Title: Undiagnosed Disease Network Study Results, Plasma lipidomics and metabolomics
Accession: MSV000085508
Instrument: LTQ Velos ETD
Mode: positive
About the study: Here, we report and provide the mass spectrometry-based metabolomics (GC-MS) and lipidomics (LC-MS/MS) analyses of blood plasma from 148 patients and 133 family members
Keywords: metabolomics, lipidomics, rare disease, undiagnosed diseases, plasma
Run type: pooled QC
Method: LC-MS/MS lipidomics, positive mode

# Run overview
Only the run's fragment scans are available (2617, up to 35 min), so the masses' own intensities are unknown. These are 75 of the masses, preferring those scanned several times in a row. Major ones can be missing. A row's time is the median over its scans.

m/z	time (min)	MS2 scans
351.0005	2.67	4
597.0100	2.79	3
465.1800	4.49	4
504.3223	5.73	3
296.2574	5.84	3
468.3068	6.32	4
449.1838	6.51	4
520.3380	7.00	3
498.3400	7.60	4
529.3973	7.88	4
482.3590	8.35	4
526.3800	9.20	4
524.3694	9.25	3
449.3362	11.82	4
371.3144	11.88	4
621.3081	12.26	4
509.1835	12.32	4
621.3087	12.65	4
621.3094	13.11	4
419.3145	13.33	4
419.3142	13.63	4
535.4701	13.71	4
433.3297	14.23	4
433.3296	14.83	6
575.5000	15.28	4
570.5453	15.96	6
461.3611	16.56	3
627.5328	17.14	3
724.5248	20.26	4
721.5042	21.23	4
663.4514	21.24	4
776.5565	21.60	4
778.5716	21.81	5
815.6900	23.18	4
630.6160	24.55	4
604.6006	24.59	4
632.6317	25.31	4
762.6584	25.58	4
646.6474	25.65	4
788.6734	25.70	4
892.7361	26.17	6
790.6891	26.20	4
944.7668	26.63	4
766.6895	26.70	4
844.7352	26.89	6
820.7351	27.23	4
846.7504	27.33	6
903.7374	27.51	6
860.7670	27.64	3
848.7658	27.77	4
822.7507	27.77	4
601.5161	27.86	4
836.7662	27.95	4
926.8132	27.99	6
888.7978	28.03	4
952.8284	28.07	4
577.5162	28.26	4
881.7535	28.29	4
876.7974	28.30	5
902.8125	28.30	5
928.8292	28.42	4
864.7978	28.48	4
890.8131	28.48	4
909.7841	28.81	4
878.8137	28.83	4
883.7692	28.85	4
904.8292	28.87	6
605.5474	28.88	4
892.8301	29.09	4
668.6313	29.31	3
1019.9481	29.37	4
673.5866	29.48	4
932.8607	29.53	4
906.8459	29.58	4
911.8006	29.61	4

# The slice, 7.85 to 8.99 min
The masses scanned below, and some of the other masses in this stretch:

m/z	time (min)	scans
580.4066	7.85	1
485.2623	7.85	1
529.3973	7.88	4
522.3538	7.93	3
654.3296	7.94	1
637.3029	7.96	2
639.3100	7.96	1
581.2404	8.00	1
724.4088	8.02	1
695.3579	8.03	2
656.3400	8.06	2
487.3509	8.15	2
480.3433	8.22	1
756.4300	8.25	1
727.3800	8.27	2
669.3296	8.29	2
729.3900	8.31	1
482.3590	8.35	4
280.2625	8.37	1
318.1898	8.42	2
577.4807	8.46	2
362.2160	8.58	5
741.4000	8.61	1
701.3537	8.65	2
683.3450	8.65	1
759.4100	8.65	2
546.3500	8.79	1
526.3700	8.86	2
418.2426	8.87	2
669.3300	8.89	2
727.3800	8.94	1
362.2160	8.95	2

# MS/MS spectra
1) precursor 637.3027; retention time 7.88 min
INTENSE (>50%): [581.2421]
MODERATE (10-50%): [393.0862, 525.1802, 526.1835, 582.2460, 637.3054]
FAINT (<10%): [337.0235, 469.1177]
Ion formula probably C33H51O8P2+. Estimated probability 0.58.
Possible structures for C33H50O8P2 [M+H]+ (probability):
- CC(C)(C)c1ccc(OP2(=O)OCC3(CO2)COP(=O)(Oc2ccc(C(C)(C)C)cc2C(C)(C)C)OC3)c(C(C)(C)C)c1 0.47
- something else 0.53
Annotated peaks:
- 337.0235 = C11H15O8P2+
- 393.0862 = C15H23O8P2+
- 469.1177 = C21H27O8P2+
- 525.1802 = C25H35O8P2+
- 581.2421 = C29H43O8P2+ (loss of C4H8)
- 637.3054 = C33H51O8P2+ (precursor)

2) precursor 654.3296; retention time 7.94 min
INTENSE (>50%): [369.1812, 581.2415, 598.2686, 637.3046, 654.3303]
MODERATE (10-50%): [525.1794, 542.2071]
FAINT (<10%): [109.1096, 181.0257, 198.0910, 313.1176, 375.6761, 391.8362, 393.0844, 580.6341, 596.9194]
Ion formula probably C33H54NO8P2+. This scan alone may not settle the call. Estimated probability 0.79.
Annotated peaks:
- 181.0257 = C5H10O5P+
- 369.1812 = C19H30O5P+
- 393.0844 = C15H23O8P2+
- 525.1794 = C25H35O8P2+
- 542.2071 = C25H38NO8P2+
- 581.2415 = C29H43O8P2+ (loss of C4H11N)
- 598.2686 = C29H46NO8P2+ (loss of C4H8)
- 637.3046 = C33H51O8P2+ (loss of NH3)
- 654.3303 = C33H54NO8P2+ (precursor)

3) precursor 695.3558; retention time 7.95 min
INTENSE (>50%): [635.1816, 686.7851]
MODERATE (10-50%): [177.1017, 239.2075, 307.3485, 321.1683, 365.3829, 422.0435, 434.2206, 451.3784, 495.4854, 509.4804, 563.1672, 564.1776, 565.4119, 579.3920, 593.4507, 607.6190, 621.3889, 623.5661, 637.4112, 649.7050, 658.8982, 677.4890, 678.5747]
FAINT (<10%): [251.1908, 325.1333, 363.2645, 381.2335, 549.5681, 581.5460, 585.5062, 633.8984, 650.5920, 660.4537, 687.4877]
Ion formula probably C35H57N2O8P2+. This ion alone may not settle the call. Much of the strong signal is not assigned to this ion.

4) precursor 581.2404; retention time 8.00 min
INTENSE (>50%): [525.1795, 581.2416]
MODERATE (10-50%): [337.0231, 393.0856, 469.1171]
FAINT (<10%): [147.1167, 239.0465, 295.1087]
Mass differences fit C4H8 to 525.1795. Low-mass fragments fit 147.1167 C11H15+. Formula candidates: C29H43O8P2+, score 0.27. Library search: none.

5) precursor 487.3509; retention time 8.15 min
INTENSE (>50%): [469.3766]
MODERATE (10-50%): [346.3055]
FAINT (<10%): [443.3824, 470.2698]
Ion formula probably C29H47N2O4+. This scan alone may not settle the call. Much of the strong signal is not assigned to this ion.

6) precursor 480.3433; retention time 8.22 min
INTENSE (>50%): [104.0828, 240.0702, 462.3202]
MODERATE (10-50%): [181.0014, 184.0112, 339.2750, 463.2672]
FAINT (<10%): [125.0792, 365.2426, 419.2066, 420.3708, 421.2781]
Ion formula C24H51NO6P+; adduct and structure open. This scan alone may not settle the call.

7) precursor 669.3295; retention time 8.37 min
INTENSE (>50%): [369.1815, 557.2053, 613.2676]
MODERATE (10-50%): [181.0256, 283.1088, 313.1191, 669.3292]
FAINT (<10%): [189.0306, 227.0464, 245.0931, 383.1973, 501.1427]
Mass differences fit C4H8 to 613.2676. Formula candidates: C34H55O9P2+, score 0.20. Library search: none.

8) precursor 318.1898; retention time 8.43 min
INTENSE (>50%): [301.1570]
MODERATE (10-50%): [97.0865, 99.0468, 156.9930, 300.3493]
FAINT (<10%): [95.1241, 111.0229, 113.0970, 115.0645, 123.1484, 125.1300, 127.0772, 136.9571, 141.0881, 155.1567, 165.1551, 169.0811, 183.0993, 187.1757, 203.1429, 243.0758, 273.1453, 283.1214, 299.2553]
Ion formula C15H28NO6+; adduct and structure open. This scan alone may not settle the call. Much of the strong signal is not assigned to this ion.

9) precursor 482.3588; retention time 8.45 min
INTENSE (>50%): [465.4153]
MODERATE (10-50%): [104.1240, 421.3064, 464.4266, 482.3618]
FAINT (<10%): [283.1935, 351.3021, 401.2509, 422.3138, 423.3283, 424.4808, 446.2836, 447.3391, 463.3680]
Ion formula C24H53NO6P+; adduct and structure open. This scan alone may not settle the call. Much of the strong signal is not assigned to this ion.

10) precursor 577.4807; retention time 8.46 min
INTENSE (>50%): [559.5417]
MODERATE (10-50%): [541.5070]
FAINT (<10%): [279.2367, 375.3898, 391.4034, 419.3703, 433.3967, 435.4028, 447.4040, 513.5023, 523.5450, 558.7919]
Ion formula C36H65O5+; adduct and structure open. This scan alone may not settle the call. Much of the strong signal is not assigned to this ion.

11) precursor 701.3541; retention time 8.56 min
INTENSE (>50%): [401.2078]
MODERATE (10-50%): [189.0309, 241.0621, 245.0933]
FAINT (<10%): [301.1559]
Ion formula probably C35H59O10P2+. Estimated probability 0.75.
Annotated peaks:
- 189.0309 = C7H10O4P+
- 241.0621 = C11H14O4P+
- 245.0933 = C11H18O4P+
- 401.2078 = C20H34O6P+

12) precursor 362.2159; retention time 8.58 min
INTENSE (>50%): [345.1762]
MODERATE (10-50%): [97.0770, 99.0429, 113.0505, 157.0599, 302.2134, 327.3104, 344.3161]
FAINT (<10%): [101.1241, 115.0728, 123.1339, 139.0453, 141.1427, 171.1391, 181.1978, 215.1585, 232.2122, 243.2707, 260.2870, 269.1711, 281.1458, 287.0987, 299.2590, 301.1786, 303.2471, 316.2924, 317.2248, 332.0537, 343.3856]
Ion formula C17H32NO7+; adduct and structure open. This scan alone may not settle the call.

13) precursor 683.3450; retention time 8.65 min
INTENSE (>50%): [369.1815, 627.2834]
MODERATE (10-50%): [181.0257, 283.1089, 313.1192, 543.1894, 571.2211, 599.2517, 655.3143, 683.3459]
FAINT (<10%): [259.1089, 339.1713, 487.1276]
Ion formula probably C35H57O9P2+. This ion alone may not settle the call. Estimated probability 0.67.
Annotated peaks:
- 181.0257 = C5H10O5P+
- 259.1089 = C12H20O4P+
- 283.1089 = C14H20O4P+
- 313.1192 = C15H22O5P+
- 369.1815 = C19H30O5P+
- 543.1894 = C25H37O9P2+
- 571.2211 = C27H41O9P2+
- 599.2517 = C29H45O9P2+ (loss of C6H12)
- 627.2834 = C31H49O9P2+ (loss of C4H8)
- 655.3143 = C33H53O9P2+ (loss of C2H4)
- 683.3459 = C35H57O9P2+ (precursor)

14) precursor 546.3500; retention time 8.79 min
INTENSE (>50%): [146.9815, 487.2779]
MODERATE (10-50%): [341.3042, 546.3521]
Likely the lipid LPC 18:0 (C26H54NO7P, [M+Na]+). Estimated probability 0.74.
Annotated peaks:
- 146.9815 = C2H5NaO4P+
- 341.3042 = C21H41O3+
- 487.2779 = C23H45NaO7P+ (loss of C3H9N)
- 546.3521 = C26H54NNaO7P+ (precursor)

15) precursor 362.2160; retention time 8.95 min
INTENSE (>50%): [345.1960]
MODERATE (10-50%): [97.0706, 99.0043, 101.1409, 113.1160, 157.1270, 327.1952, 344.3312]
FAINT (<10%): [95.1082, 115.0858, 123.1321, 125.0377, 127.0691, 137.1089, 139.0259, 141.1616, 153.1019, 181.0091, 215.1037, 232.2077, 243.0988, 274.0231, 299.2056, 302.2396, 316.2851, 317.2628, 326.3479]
Ion formula C17H32NO7+; adduct and structure open. This scan alone may not settle the call. Much of the strong signal is not assigned to this ion.

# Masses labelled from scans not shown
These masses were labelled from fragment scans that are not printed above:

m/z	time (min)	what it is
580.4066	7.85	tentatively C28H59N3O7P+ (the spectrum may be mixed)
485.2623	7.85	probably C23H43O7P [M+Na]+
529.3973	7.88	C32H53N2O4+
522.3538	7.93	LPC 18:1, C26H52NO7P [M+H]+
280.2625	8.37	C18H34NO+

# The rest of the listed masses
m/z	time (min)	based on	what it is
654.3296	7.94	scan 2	tentatively C33H54NO8P2+
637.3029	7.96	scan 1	tentatively C33H51O8P2+
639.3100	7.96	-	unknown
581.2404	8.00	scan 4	unknown
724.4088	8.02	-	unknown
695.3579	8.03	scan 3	tentatively C35H57N2O8P2+ (the spectrum may be mixed)
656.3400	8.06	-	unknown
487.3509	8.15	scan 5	tentatively C29H47N2O4+ (the spectrum may be mixed)
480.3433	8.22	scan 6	probably C24H51NO6P+
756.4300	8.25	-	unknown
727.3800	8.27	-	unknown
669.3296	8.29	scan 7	unknown
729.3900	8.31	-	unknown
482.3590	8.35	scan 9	probably C24H53NO6P+ (the spectrum may be mixed)
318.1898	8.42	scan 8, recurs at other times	probably C15H28NO6+ (the spectrum may be mixed) (perhaps background, or a peak's tail)
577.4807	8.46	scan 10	probably C36H65O5+ (the spectrum may be mixed)
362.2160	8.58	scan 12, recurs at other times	probably C17H32NO7+ (perhaps background, or a peak's tail)
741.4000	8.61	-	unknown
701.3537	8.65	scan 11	tentatively C35H59O10P2+
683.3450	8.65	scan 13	tentatively C35H57O9P2+
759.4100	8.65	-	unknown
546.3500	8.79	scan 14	likely LPC 18:0, C26H54NO7P [M+Na]+
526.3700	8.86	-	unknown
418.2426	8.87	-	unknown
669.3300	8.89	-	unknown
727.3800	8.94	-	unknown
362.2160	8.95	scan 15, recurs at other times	probably C17H32NO7+ (the spectrum may be mixed) (perhaps background, or a peak's tail)